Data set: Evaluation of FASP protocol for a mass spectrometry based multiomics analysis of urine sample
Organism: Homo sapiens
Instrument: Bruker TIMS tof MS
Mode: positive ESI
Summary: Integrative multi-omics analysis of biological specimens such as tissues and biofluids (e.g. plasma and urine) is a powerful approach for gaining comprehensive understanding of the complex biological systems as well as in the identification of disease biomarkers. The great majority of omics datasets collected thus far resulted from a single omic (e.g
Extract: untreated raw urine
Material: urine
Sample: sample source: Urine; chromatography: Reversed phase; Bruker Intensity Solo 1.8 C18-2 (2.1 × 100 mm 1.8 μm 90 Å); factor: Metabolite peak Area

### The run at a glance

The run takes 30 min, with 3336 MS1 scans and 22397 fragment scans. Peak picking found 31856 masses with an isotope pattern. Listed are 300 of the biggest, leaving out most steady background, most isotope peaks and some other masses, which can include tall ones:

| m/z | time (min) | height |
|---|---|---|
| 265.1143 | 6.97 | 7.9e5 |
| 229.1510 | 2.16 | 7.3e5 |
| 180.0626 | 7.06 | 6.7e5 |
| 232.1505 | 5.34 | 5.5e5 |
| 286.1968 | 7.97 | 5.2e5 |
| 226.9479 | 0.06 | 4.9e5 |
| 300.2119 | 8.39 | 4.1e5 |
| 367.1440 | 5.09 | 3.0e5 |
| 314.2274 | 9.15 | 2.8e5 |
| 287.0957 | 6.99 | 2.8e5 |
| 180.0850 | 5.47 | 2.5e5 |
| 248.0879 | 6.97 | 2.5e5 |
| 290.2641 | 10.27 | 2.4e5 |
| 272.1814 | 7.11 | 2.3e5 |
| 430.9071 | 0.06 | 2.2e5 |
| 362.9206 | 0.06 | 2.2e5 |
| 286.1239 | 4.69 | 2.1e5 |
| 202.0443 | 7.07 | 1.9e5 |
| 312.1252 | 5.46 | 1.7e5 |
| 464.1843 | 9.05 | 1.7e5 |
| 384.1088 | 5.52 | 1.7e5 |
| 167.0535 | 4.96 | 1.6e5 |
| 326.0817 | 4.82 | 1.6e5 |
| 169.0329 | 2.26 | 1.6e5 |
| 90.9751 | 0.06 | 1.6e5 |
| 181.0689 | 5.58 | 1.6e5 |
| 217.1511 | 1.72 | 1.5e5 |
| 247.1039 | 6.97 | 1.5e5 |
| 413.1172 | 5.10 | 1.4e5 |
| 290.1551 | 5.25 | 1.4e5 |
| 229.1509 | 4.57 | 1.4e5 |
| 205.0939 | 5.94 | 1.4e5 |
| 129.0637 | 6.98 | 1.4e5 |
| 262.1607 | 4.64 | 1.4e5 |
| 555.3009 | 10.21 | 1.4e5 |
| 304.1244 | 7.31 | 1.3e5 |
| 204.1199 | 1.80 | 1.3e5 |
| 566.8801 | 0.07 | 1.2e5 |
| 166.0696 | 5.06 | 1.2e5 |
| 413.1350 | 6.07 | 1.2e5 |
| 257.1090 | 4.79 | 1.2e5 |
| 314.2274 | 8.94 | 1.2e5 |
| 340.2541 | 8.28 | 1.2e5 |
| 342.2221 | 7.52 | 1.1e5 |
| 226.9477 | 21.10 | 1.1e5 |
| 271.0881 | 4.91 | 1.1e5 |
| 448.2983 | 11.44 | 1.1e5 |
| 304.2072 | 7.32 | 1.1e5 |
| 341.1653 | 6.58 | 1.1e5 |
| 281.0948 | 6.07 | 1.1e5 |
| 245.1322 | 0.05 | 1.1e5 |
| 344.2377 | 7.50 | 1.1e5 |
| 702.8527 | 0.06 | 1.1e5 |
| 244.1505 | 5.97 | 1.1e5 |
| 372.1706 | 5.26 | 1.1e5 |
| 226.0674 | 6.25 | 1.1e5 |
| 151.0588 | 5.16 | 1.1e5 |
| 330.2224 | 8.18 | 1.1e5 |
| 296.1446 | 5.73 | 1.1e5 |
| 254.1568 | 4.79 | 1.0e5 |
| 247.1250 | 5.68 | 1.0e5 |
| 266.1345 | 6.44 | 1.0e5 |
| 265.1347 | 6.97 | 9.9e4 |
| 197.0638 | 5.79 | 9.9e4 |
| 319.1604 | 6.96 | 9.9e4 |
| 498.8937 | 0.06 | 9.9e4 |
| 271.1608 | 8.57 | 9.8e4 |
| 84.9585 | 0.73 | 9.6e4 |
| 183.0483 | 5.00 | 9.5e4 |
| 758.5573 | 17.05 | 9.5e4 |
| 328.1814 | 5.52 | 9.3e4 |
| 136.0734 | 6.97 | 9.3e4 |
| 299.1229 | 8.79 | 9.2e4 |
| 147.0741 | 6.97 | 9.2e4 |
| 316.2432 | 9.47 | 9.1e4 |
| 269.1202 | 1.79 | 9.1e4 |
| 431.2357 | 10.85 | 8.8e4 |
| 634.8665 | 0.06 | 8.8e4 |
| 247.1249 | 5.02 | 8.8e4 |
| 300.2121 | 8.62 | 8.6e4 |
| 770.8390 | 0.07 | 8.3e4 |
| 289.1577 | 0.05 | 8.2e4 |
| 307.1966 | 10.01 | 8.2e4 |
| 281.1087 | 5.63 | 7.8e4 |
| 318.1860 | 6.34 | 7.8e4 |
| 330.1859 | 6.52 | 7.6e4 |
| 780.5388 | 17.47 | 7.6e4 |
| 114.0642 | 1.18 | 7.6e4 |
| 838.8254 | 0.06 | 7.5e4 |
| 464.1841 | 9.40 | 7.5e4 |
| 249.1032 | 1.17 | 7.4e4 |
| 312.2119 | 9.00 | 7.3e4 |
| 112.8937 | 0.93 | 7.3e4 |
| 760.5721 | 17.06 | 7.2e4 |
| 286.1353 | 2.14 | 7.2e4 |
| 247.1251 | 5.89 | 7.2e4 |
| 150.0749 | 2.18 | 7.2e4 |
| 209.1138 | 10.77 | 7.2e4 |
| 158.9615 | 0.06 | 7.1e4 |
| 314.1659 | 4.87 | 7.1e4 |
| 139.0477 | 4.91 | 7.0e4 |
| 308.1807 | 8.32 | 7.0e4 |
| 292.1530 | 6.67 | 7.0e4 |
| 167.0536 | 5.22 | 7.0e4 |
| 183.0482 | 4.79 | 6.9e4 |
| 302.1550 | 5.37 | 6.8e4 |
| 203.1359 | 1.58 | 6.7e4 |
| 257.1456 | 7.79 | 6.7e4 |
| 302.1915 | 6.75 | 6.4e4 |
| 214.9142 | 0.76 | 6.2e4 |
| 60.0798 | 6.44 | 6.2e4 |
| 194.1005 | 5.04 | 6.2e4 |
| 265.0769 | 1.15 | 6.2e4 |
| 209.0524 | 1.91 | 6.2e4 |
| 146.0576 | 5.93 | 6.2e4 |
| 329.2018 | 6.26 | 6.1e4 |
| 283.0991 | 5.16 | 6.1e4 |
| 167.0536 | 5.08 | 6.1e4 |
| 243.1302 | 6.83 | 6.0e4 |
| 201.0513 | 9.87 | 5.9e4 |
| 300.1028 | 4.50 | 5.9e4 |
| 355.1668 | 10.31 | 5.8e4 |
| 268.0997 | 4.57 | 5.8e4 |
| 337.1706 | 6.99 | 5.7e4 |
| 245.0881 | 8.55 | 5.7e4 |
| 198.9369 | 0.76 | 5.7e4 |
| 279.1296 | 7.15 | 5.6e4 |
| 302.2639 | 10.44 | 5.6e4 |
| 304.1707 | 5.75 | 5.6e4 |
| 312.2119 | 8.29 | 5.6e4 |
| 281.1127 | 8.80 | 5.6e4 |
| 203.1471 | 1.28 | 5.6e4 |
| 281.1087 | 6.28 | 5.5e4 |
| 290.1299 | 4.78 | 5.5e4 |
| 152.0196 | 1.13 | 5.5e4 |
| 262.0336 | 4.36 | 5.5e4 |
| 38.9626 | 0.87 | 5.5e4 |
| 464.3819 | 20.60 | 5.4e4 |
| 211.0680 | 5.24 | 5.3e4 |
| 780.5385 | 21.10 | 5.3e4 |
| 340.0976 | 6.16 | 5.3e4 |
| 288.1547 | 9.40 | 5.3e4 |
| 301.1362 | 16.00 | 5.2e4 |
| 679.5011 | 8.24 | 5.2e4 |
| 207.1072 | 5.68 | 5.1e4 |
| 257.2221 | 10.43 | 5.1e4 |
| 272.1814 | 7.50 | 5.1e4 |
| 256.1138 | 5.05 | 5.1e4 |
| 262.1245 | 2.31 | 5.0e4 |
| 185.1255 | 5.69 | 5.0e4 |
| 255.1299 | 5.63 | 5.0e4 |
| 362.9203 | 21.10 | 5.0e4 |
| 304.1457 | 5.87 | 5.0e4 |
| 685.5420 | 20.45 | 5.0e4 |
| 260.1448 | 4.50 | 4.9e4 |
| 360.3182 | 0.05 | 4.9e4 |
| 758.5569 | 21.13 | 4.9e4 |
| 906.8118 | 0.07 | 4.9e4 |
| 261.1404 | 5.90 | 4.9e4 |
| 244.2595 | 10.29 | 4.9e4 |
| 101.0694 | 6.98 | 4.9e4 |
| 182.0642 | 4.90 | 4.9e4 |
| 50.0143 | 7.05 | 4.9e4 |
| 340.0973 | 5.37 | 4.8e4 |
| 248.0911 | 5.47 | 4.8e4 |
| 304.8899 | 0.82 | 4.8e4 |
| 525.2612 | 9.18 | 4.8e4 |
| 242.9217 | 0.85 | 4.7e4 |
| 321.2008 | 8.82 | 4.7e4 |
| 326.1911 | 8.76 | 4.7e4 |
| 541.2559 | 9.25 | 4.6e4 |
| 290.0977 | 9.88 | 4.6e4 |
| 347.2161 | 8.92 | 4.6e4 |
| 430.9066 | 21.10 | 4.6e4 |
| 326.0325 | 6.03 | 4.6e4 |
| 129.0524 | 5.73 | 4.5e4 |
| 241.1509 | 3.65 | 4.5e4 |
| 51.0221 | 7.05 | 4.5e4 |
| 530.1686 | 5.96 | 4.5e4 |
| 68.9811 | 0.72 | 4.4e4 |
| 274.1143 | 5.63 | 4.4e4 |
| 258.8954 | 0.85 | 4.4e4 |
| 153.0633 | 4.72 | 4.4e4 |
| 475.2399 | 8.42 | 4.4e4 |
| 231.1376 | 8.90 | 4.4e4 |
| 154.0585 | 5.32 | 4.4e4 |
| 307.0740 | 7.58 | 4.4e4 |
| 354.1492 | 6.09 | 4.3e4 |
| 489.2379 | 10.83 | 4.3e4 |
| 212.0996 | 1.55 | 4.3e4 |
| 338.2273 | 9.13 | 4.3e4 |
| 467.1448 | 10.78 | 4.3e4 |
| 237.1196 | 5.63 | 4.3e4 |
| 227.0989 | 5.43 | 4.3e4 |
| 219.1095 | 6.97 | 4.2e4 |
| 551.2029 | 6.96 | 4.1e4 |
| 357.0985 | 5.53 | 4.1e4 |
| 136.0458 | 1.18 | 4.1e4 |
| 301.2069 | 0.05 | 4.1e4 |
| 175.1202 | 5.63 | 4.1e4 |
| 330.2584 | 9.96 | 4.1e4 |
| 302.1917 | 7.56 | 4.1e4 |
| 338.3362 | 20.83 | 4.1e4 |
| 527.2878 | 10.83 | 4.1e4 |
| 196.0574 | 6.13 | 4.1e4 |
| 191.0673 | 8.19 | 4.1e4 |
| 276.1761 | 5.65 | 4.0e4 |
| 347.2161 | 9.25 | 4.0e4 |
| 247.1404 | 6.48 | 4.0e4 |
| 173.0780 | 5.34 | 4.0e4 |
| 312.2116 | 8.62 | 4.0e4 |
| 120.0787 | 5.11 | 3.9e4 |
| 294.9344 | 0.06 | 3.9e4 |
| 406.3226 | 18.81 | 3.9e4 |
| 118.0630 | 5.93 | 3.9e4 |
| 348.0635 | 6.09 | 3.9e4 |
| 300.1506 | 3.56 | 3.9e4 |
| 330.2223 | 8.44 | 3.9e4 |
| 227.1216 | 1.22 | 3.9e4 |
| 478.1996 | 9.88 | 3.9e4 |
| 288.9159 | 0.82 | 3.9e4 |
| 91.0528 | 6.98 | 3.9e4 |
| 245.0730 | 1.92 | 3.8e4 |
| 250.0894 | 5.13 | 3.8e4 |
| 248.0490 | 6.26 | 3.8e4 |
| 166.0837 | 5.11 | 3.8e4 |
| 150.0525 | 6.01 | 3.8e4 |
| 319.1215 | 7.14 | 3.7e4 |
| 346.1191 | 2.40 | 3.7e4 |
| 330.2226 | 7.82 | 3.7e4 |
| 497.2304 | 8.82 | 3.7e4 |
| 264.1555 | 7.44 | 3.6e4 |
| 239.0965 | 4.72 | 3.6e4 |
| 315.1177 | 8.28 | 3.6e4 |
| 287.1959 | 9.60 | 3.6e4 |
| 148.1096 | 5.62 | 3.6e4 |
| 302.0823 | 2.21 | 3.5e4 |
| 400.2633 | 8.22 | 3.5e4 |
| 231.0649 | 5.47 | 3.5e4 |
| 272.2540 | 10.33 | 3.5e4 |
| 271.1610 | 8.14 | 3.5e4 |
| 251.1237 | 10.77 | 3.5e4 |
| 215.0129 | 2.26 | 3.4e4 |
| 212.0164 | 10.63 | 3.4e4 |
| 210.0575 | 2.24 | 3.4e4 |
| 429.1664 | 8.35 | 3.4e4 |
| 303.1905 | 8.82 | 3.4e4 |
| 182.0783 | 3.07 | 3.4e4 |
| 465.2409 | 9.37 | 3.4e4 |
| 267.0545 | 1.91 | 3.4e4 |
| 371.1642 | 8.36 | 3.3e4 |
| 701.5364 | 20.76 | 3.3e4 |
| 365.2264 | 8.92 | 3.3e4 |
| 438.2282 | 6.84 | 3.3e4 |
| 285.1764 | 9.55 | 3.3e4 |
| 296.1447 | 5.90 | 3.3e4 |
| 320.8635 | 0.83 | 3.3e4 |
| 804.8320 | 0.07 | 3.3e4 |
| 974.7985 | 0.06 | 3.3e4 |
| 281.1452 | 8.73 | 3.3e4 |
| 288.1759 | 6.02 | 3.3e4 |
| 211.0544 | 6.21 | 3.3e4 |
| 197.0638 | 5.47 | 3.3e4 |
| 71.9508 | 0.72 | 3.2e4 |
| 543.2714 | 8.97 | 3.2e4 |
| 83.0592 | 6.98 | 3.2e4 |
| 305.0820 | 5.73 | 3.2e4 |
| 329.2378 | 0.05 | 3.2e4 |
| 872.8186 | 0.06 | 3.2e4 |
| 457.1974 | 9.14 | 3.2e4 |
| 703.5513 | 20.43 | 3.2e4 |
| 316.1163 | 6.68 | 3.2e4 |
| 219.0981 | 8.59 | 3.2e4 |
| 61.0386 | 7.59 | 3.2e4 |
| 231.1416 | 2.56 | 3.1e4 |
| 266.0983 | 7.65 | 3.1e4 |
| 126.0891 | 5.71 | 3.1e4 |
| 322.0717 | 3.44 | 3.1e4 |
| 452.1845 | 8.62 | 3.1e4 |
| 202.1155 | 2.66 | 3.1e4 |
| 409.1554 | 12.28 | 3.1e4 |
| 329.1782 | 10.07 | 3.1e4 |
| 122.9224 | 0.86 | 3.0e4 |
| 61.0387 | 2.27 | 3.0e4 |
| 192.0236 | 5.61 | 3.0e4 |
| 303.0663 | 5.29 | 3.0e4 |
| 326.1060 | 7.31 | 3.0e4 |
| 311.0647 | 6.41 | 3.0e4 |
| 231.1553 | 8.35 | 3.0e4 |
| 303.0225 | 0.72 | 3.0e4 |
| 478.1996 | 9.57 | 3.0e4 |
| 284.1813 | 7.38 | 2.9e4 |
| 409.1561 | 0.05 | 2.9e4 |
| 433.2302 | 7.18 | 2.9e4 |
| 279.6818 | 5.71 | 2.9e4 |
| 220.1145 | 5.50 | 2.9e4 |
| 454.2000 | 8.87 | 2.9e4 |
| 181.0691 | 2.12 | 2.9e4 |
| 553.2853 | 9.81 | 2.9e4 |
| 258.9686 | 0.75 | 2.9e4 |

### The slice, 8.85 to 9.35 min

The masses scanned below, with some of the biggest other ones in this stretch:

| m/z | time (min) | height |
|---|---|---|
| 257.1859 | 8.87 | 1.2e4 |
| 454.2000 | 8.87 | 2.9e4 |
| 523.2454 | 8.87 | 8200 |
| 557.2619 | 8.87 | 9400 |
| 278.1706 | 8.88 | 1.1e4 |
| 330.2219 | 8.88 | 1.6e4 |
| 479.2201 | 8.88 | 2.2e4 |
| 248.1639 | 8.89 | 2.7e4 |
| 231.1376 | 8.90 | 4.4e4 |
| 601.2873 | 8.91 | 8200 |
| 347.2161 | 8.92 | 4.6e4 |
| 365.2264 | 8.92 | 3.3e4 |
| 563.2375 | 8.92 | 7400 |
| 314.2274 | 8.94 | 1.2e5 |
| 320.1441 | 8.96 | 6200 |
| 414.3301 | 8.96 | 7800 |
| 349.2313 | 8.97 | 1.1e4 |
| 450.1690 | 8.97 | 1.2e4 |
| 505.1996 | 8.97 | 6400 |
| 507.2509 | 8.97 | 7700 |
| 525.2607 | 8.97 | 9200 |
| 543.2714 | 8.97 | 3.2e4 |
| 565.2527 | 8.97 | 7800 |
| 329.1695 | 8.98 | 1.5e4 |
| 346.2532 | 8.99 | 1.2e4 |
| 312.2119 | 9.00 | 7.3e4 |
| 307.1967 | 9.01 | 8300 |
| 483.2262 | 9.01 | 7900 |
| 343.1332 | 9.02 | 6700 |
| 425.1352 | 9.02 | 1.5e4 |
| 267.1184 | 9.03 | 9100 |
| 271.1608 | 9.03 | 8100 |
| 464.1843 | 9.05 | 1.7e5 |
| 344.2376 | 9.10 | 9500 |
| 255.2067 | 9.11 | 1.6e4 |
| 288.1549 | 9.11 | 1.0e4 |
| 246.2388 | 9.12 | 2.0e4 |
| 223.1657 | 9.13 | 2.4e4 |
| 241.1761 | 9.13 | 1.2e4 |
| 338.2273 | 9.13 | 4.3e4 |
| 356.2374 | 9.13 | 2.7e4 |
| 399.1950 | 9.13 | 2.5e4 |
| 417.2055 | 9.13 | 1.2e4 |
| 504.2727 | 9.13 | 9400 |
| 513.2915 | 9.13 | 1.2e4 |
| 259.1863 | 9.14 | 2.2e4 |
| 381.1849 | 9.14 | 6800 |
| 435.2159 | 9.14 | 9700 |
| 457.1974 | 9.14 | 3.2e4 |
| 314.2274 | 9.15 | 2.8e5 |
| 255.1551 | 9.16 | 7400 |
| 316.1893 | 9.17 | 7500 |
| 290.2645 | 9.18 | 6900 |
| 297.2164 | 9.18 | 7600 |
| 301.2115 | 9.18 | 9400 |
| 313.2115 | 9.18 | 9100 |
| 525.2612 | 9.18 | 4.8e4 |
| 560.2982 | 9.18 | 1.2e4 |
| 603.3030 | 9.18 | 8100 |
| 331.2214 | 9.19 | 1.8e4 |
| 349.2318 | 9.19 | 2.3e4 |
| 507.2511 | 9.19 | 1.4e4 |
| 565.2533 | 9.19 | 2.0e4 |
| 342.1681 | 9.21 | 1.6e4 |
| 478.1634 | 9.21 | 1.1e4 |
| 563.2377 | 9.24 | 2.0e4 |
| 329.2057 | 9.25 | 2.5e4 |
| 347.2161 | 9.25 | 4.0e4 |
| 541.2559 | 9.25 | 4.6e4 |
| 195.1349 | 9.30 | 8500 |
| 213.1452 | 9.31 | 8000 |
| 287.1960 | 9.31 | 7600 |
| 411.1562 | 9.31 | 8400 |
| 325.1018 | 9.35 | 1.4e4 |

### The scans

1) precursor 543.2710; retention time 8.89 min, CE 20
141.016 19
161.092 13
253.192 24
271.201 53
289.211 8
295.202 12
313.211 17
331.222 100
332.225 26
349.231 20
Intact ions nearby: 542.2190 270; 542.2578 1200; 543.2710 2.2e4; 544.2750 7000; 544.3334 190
Likely formula C27H42O11 ([M+H]+, ion C27H43O11+). Confidence 0.90.
Assigned peaks: 141.016 C6H5O4+ | 253.192 C19H25+ | 271.201 C19H27O+ | 295.202 C21H27O+ | 313.211 C21H29O2+ | 331.222 C21H31O3+ | 349.231 C21H33O4+
Candidates for C27H42O11 [M+H]+, with the chance of each: CC12CCC(OC3OC(C(=O)O)C(O)C(O)C3O)CC1CCC1C2C(=O)CC2(C)C1CCC2(O)C(O)CO 0.16 | Cortolone-3-glucuronide, CC12CC(OC3OC(C(=O)O)C(O)C(O)C3O)CCC1CCC1C2C(=O)CC2(C)C1CCC2(O)C(O)CO 0.07 | CC12CCC(O)CC1CCC1C2C(O)CC2(C)C1CCC2(O)C(=O)COC1OC(C(=O)O)C(O)C(O)C1O 0.04 | something else 0.73

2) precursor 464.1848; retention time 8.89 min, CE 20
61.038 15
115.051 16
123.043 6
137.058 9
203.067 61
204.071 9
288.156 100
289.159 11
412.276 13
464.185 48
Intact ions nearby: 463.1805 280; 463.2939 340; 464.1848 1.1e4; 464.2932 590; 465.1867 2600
Likely formula C23H29NO9 ([M+H]+, ion C23H30NO9+). This scan alone may not settle the call. Confidence 0.90.
Assigned peaks: 123.043 C7H7O2+ | 137.058 C8H9O2+ | 203.067 C12H11O3+ | 288.156 C17H22NO3+ | 464.185 C23H30NO9+ precursor
Candidates for C23H29NO9 [M+H]+, with the chance of each: COc1cc(C=CC=CC(=O)N2CCCCC2)ccc1OC1OC(C(=O)O)C(O)C(O)C1O (in silico) 0.19 | COc1ccc(C=CC=CC(=O)N2CCCCC2)cc1OC1OC(C(=O)O)C(O)C(O)C1O (in silico) 0.03 | something else 0.78

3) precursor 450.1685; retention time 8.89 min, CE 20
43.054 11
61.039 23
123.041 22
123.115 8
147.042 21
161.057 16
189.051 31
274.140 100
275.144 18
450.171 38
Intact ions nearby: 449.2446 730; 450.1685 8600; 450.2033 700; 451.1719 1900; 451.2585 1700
Tentative composition C22H28NO9+. This scan alone may not settle the call. Confidence 0.78.
Assigned peaks: 43.054 C3H7+ | 123.115 C9H15+ | 147.042 C9H7O2+ | 161.057 C10H9O2+ | 189.051 C11H9O3+ | 450.171 C22H28NO9+ precursor

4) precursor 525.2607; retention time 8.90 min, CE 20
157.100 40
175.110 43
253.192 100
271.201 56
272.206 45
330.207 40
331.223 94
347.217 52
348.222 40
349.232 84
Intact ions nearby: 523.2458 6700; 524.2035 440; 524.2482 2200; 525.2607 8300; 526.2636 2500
Appears at about the same time as scan 1, and the two masses fit one molecule, C27H42O11, as [M+H]+ there and [M+H-H2O]+ here. So this ion is probably C27H41O10+.
Assigned peaks: 157.100 C12H13+ | 175.110 C12H15O+ | 253.192 C19H25+ | 331.223 C21H31O3+ | 347.217 C21H31O4+ | 349.232 C21H33O4+
Candidates, with the chance of each: CC12CC(=O)C3C(CCC4CC(O)CCC43C)C1CCC2C(=O)COC1OC(C(=O)O)C(O)C(O)C1O as [M+H]+ 0.07 | CC12CC(=O)C3C(CCC4CC(OC5OC(C(=O)O)C(O)C(O)C5O)CCC43C)C1CCC2C(=O)CO as [M+H]+ 0.06 | Cortolone-3-glucuronide, CC12CC(OC3OC(C(=O)O)C(O)C(O)C3O)CCC1CCC1C2C(=O)CC2(C)C1CCC2(O)C(O)CO as [M+H-H2O]+ 0.04 | something else 0.83

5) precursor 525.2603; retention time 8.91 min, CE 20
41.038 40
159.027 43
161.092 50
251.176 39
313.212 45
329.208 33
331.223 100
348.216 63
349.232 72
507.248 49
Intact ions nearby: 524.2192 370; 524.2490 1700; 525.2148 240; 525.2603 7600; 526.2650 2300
Comes out with scan 1, and the two masses fit one molecule, C27H42O11, as [M+H]+ there and [M+H-H2O]+ here. The ion is then C27H41O10+.
Assigned peaks: 41.038 C3H5+ | 159.027 C6H7O5+ | 251.176 C19H23+ | 313.212 C21H29O2+ | 329.208 C21H29O3+ | 331.223 C21H31O3+ | 349.232 C21H33O4+
Candidates, with the chance of each: CC12CC(=O)C3C(CCC4CC(O)CCC43C)C1CCC2C(=O)COC1OC(C(=O)O)C(O)C(O)C1O as [M+H]+ 0.07 | CC12CC(=O)C3C(CCC4CC(OC5OC(C(=O)O)C(O)C(O)C5O)CCC43C)C1CCC2C(=O)CO as [M+H]+ 0.06 | Cortolone-3-glucuronide, CC12CC(OC3OC(C(=O)O)C(O)C(O)C3O)CCC1CCC1C2C(=O)CC2(C)C1CCC2(O)C(O)CO as [M+H-H2O]+ 0.04 | something else 0.83

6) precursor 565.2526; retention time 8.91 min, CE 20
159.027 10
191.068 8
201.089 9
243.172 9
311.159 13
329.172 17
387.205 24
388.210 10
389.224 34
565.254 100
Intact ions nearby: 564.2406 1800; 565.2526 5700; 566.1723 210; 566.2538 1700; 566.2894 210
Elutes with scan 1, and together they fit one molecule, C27H42O11, as [M+H]+ there and [M+Na]+ here. That would make the ion C27H42NaO11+.
Assigned peaks: 311.159 C18H24NaO3+ | 389.224 C21H34NaO5+ | 565.254 C27H42NaO11+ precursor

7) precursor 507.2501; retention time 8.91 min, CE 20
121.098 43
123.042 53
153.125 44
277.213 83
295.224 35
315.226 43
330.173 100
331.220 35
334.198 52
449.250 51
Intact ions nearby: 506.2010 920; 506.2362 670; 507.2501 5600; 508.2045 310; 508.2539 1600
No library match. Formula candidates: C26H39N2O6S+, score 0.20. Neutral losses: C6H8O6 to 331.220.

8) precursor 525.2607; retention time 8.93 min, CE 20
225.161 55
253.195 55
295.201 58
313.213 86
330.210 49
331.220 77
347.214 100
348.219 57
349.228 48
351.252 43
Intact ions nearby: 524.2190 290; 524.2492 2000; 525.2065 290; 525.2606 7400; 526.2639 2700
Appears at about the same time as scan 1, and together they fit one molecule, C27H42O11, as [M+H]+ there and [M+H-H2O]+ here. That would make the ion C27H41O10+.

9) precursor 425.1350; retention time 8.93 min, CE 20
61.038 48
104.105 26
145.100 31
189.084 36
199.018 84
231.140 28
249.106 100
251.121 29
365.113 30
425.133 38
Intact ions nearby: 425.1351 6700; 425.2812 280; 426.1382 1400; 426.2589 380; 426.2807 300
Tentative composition C18H26NaO10+. This scan alone may not settle the call.

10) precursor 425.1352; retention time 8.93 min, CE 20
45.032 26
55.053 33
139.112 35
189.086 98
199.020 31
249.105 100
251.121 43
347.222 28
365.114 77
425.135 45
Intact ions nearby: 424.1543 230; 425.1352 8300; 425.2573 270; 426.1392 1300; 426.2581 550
Tentative composition C18H26NaO10+. This scan alone may not settle the call. Confidence 0.78.
Assigned peaks: 45.032 C2H5O+ | 55.053 C4H7+ | 139.112 C9H15O+ | 189.086 C10H14NaO2+ | 199.020 C6H8NaO6+ | 425.135 C18H26NaO10+ precursor

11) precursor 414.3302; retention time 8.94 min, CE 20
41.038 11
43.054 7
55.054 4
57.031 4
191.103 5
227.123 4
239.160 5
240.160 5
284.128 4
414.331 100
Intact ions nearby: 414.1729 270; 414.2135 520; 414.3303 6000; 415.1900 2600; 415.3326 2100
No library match. Formula candidates: C22H44N3O4+, score 0.18. Fragments with one fitting formula: 55.054 C4H7+, 43.054 C3H7+, 41.038 C3H5+.

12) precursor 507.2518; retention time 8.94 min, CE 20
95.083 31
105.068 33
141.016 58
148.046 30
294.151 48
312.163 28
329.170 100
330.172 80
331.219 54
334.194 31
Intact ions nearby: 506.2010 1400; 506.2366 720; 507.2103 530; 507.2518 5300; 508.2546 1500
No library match. No formula scored well. Neutral losses: C6H8O6 to 331.219.

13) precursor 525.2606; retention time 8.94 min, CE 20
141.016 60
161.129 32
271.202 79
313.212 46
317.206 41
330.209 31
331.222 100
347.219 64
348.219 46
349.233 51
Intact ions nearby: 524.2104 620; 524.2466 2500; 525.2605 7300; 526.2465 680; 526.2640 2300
Elutes with scan 1, and the two masses fit one molecule, C27H42O11, as [M+H]+ there and [M+H-H2O]+ here. That would make the ion C27H41O10+.
Assigned peaks: 141.016 C6H5O4+ | 271.202 C19H27O+ | 313.212 C21H29O2+ | 317.206 C20H29O3+ | 331.222 C21H31O3+ | 347.219 C21H31O4+ | 349.233 C21H33O4+
Candidates, with the chance of each: CC12CC(=O)C3C(CCC4CC(OC5OC(C(=O)O)C(O)C(O)C5O)CCC43C)C1CCC2C(=O)CO as [M+H]+ 0.06 | Cortolone-3-glucuronide, CC12CC(OC3OC(C(=O)O)C(O)C(O)C3O)CCC1CCC1C2C(=O)CC2(C)C1CCC2(O)C(O)CO as [M+H-H2O]+ 0.05 | something else 0.89

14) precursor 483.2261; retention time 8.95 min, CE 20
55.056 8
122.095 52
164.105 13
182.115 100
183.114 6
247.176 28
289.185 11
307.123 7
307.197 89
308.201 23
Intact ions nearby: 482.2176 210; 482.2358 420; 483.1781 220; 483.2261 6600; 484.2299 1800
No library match. Formula candidates: C18H35N4O11+, score 0.08. Neutral losses: C6H8O6 to 307.197. Fragments with one fitting formula: 55.056 C4H7+.

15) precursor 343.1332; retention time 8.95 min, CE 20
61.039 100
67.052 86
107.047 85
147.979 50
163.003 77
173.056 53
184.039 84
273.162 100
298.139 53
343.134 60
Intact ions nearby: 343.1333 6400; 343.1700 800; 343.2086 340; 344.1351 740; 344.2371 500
Tentative composition C16H23O8+. This scan alone may not settle the call. Some main peaks are unassigned, so the spectrum may be mixed.

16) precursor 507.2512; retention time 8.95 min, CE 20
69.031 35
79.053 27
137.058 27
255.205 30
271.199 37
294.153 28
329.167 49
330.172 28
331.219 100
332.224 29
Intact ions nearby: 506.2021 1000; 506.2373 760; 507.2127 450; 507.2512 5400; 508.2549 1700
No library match. No formula scored well. Neutral losses: C6H8O6 to 331.219.

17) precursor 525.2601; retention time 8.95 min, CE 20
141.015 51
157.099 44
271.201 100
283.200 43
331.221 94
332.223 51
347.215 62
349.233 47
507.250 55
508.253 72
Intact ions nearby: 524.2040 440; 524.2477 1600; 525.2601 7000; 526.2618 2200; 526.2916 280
Appears at about the same time as scan 1, and together they fit one molecule, C27H42O11, as [M+H]+ there and [M+H-H2O]+ here. So this ion is probably C27H41O10+.

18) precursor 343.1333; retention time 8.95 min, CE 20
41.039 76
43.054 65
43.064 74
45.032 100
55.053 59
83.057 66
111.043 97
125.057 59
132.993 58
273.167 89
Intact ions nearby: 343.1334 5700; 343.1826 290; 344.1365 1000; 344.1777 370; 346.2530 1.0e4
Tentative composition C16H23O8+. This scan alone may not settle the call. Some main peaks are unassigned, so the spectrum may be mixed.

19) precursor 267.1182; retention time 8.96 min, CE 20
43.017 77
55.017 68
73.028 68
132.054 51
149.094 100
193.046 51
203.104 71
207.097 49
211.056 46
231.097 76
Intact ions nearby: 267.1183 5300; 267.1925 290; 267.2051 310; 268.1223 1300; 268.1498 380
Tentative composition C14H19O5+. This scan alone may not settle the call.

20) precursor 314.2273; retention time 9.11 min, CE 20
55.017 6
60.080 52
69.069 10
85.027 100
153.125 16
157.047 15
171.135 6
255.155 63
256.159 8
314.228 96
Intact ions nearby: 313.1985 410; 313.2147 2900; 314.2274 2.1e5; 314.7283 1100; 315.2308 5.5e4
Composition C17H32NO4+; not identified further. Confidence 0.97. Class: Fatty Acyls.
Assigned peaks: 55.017 C3H3O+ | 60.080 C3H10N+ | 69.069 C5H9+ | 85.027 C4H5O2+ | 255.155 C14H23O4+ (C3H9N lost) | 314.228 C17H32NO4+ precursor

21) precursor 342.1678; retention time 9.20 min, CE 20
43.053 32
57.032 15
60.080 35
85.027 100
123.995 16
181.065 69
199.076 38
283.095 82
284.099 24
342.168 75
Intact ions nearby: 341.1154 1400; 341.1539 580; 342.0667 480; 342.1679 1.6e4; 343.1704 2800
Tentative composition C20H24NO4+. Confidence 0.57.
Assigned peaks: 43.053 C3H7+ | 57.032 C3H5O+ | 60.080 C3H10N+ | 85.027 C4H5O2+ | 181.065 C13H9O+ | 199.076 C13H11O2+ | 283.095 C17H15O4+ (C3H9N lost) | 342.168 C20H24NO4+ precursor

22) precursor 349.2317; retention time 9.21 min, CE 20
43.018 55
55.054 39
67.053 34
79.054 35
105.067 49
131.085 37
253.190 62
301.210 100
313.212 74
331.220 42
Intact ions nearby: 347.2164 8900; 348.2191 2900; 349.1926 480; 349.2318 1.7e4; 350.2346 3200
Tentative composition C21H33O4+. Another ion of the same compound would help confirm this. Some main peaks are unassigned, so the spectrum may be mixed.

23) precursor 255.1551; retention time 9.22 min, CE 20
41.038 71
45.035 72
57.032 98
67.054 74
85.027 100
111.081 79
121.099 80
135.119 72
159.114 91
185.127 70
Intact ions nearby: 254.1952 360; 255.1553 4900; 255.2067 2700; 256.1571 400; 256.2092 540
Elutes with scan 20, whose fragments include this mass, so it may be a piece formed before the scan. From this scan alone: Tentative composition C14H23O4+. May be an in-source fragment. Confidence 0.80.
Assigned peaks: 41.038 C3H5+ | 45.035 C2H5O+ | 57.032 C3H5O+ | 67.054 C5H7+ | 85.027 C4H5O2+ | 111.081 C7H11O+ | 121.099 C9H13+

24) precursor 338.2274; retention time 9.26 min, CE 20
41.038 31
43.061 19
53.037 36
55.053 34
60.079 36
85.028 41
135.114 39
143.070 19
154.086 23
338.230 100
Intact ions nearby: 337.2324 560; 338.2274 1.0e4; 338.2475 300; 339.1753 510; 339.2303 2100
Tentative composition C19H32NO4+. This scan alone may not settle the call. Confidence 0.72.
Assigned peaks: 41.038 C3H5+ | 53.037 C4H5+ | 55.053 C4H7+ | 60.079 C3H10N+ | 85.028 C4H5O2+ | 143.070 C7H11O3+ | 154.086 C8H12NO2+ | 338.230 C19H32NO4+ precursor

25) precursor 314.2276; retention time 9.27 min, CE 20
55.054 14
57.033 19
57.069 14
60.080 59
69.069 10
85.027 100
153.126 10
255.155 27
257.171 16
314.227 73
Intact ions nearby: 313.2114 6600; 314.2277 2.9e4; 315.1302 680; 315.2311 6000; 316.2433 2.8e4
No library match. Formula candidates: C17H32NO4+, score 0.29. Neutral losses: C3H9N to 255.155. Fragments with one fitting formula: 69.069 C5H9+, 60.080 C3H10N+, 57.069 C4H9+, 57.033 C3H5O+, 55.054 C4H7+.

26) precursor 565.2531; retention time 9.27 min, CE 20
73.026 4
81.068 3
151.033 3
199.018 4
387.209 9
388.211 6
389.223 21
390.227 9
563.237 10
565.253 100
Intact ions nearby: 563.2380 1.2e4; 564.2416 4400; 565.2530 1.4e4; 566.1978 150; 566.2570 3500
Tentative composition C27H42NaO11+. This scan alone may not settle the call.

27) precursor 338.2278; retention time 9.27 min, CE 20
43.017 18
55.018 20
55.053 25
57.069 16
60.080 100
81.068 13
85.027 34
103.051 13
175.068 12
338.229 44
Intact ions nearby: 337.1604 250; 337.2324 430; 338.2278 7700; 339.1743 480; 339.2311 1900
Tentative composition C19H32NO4+. This scan alone may not settle the call. Confidence 0.72.
Assigned peaks: 43.017 C2H3O+ | 55.018 C3H3O+ | 55.053 C4H7+ | 57.069 C4H9+ | 60.080 C3H10N+ | 81.068 C6H9+ | 85.027 C4H5O2+ | 338.229 C19H32NO4+ precursor

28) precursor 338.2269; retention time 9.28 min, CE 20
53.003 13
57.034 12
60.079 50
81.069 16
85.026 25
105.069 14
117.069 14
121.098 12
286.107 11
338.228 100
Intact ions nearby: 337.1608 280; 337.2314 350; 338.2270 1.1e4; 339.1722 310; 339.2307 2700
Likely formula C19H31NO4 ([M+H]+, ion C19H32NO4+). This scan alone may not settle the call. Confidence 0.71.
Assigned peaks: 53.003 C3HO+ | 57.034 C3H5O+ | 60.079 C3H10N+ | 81.069 C6H9+ | 85.026 C4H5O2+ | 105.069 C8H9+ | 117.069 C9H9+ | 338.228 C19H32NO4+ precursor

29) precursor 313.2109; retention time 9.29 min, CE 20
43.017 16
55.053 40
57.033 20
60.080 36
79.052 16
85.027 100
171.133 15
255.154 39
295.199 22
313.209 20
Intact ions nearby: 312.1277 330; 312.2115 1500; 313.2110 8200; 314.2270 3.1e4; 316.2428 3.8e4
Elutes with scan 22, which has this ion among its fragments, so it may be a piece broken off in the ion source. Without that clue: Tentative composition C16H29N2O4+. Confidence 0.58.
Assigned peaks: 43.017 C2H3O+ | 55.053 C4H7+ | 57.033 C3H5O+ | 60.080 C3H10N+ | 79.052 C6H7+ | 85.027 C4H5O2+ | 295.199 C16H27N2O3+ (H2O lost) | 313.209 C16H29N2O4+ precursor

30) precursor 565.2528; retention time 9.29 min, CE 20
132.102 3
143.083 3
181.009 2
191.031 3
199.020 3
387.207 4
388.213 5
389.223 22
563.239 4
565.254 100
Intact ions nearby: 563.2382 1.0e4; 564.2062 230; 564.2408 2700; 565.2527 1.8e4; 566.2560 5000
Tentative composition C27H42NaO11+. This scan alone may not settle the call. Confidence 0.84.
Assigned peaks: 181.009 C6H6NaO5+ | 199.020 C6H8NaO6+ | 389.223 C21H34NaO5+ | 565.254 C27H42NaO11+ precursor

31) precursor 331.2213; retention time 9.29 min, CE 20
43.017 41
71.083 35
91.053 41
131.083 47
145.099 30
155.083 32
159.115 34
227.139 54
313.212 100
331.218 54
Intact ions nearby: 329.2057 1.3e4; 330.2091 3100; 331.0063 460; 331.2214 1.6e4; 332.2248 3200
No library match. No formula scored well. Neutral losses: H2O to 313.212. Fragments with one fitting formula: 71.083 C5H11+, 43.017 C2H3O+.

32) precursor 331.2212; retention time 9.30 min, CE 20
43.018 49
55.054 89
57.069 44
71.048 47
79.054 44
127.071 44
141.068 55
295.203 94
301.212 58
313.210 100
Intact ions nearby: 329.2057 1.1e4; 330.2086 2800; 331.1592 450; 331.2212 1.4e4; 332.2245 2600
Composition C21H31O3+; not identified further. This scan alone may not settle the call. Confidence 0.96.
Assigned peaks: 43.018 C2H3O+ | 55.054 C4H7+ | 57.069 C4H9+ | 71.048 C4H7O+ | 79.054 C6H7+ | 141.068 C11H9+ | 295.203 C21H27O+ (2 H2O lost) | 301.212 C20H29O2+ (CH2O lost)
Candidates, with the chance of each: Bezisterim, C#CC1(O)CCC2C3C(O)C=C4CC(O)CCC4(C)C3CCC21C as [M+H]+ 0.21 | 11alpha,12alpha-Epoxy-5beta-pregnane-3,20-dione, CC(=O)C1CCC2C3CCC4CC(=O)CCC4(C)C3C3OC3C12C as [M+H]+ 0.03 | 17alpha,21-Dihydroxypregnenolone, CC12CCC(O)CC1=CCC1C2CCC2(C)C1CCC2(O)C(=O)CO as [M+H-H2O]+ 0.03 | something else 0.73

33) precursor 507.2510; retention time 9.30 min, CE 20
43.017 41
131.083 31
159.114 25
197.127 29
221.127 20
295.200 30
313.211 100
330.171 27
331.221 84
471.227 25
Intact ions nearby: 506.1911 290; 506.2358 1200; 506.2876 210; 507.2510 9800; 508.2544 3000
Tentative composition C27H39O9+. This scan alone may not settle the call. Confidence 0.72.
Assigned peaks: 43.017 C2H3O+ | 159.114 C12H15+ | 313.211 C21H29O2+ | 331.221 C21H31O3+
Candidates for C27H38O9 [M+H]+, with the chance of each: 11-Hydroxyprogesterone 11-glucuronide, CC(=O)C1CCC2C3CCC4=CC(=O)CCC4(C)C3C(OC3OC(C(=O)O)C(O)C(O)C3O)CC12C 0.24 | something else 0.76

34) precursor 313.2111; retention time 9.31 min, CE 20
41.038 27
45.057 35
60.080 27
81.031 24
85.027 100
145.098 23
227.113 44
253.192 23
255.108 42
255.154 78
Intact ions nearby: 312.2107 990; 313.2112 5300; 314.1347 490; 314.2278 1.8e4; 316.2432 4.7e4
Elutes with scan 22, which has this ion among its fragments, so it may be a piece formed before the scan. From this scan alone: Tentative composition C21H29O2+. This scan alone may not settle the call. Some main peaks are unassigned, so the spectrum may be mixed.

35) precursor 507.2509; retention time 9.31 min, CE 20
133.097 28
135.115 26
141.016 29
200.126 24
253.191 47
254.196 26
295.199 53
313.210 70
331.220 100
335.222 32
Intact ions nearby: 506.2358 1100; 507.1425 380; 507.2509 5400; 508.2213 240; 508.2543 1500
Tentative composition C27H39O9+. This scan alone may not settle the call. Some main peaks are unassigned, so the spectrum may be mixed.

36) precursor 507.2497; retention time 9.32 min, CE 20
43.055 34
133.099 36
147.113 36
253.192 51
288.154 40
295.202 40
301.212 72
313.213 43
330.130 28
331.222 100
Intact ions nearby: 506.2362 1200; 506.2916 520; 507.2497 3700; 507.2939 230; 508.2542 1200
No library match. Formula candidates: C26H39N2O6S+, score 0.19. Neutral losses: C6H8O6 to 331.222. Fragments with one fitting formula: 43.055 C3H7+.

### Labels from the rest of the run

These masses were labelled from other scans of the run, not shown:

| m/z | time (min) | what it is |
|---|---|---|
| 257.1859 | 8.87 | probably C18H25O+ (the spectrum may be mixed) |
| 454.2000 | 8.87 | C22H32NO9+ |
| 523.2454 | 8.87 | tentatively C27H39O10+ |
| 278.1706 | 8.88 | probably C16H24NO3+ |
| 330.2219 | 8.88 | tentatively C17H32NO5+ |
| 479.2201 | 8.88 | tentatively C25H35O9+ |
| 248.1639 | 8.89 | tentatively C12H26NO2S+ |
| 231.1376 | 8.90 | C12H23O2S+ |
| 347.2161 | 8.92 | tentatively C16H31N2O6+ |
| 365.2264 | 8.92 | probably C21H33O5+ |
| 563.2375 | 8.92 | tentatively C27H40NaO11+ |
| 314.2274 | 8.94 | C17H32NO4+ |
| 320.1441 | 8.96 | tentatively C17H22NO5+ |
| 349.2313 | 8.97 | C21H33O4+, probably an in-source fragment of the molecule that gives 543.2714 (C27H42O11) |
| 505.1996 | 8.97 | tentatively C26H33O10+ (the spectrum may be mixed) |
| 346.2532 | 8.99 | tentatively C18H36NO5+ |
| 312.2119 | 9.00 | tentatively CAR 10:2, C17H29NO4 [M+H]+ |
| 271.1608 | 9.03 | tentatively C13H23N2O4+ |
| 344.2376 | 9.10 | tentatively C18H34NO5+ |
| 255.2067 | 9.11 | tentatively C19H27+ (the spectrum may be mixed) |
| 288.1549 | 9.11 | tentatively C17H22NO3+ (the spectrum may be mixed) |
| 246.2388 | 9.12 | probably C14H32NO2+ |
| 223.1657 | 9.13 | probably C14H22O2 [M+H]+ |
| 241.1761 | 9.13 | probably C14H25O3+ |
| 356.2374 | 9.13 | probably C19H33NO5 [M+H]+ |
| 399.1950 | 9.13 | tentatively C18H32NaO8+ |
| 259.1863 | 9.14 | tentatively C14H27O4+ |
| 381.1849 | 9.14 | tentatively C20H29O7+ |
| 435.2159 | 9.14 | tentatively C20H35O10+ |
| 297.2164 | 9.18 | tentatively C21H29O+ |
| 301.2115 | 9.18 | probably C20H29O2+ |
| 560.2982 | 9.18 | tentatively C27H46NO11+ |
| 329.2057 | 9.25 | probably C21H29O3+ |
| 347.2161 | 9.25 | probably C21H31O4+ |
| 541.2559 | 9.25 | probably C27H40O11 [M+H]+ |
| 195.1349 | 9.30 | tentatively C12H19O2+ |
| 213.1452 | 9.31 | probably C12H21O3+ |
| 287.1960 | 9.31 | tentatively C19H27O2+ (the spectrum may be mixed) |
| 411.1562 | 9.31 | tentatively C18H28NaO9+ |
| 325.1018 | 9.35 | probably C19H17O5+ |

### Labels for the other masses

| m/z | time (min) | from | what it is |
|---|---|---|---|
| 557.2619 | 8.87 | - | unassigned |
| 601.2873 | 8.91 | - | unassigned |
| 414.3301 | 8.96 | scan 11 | unassigned |
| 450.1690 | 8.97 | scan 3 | tentatively C22H28NO9+ |
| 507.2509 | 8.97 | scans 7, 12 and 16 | unassigned |
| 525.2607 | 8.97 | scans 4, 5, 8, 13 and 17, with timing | probably [M+H-H2O]+ of the molecule that gives 543.2714 (C27H42O11) |
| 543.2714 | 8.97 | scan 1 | probably C27H42O11 [M+H]+ |
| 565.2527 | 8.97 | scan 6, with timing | probably [M+Na]+ of the molecule that gives 543.2714 (C27H42O11) |
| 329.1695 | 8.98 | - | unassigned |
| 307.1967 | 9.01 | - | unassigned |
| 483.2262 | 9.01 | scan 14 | unassigned |
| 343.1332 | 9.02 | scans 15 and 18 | tentatively C16H23O8+ (the spectrum may be mixed) |
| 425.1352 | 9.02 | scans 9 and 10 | tentatively C18H26NaO10+ |
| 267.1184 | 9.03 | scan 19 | tentatively C14H19O5+ |
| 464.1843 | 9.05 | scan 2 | probably C23H29NO9 [M+H]+ |
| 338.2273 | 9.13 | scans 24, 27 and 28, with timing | probably [M+H-H2O]+ of the molecule that gives 356.2374 (C19H33NO5) |
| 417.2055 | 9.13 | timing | probably [M+H-H2O]+ of the molecule that gives 435.2159 (tentatively C20H34O10) |
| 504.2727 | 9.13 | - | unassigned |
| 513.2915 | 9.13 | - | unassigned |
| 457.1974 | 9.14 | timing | probably [M+Na]+ of the molecule that gives 435.2159 (tentatively C20H34O10) |
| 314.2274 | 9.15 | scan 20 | C17H32NO4+ |
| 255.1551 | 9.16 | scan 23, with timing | C14H23O4+, probably an in-source fragment of the molecule that gives 314.2274 (C17H32NO4+) |
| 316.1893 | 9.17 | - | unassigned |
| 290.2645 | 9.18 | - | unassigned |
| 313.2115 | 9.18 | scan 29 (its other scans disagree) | tentatively C16H29N2O4+ |
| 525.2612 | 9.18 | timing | probably [M+H-H2O]+ of the molecule that gives 560.2982 (tentatively C27H42O11) |
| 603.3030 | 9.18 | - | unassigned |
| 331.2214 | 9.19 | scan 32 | probably C21H31O3+ |
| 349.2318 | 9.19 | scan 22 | tentatively C21H33O4+ (the spectrum may be mixed) |
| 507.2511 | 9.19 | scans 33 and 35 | tentatively C27H39O9+ |
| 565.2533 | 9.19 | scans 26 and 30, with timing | probably [M+Na]+ of the molecule that gives 560.2982 (tentatively C27H42O11) |
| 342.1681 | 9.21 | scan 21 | tentatively C20H24NO4+ |
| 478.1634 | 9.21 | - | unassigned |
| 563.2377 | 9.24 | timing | probably [M+Na]+ of the molecule that gives 541.2559 (C27H40O11) |

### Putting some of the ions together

- At 8.97 min, 4 masses probably come from one molecule, C27H42O11: 543.2714 [M+H]+, 565.2527 [M+Na]+, 525.2607 [M+H-H2O]+ and 349.2313 fragment.
- At 9.13 min, 2 masses probably come from one molecule, C19H33NO5: 356.2374 [M+H]+ and 338.2273 [M+H-H2O]+.
- At 9.14 min, 3 masses probably come from one molecule, C20H34O10: 435.2159 [M+H]+, 457.1974 [M+Na]+ and 417.2055 [M+H-H2O]+.
- At 9.18 min, 3 masses probably come from one molecule, C27H42O11: 560.2982 [M+NH4]+, 565.2533 [M+Na]+ and 525.2612 [M+H-H2O]+.
- At 9.25 min, 2 masses probably come from one molecule, C27H40O11: 541.2559 [M+H]+ and 563.2377 [M+Na]+.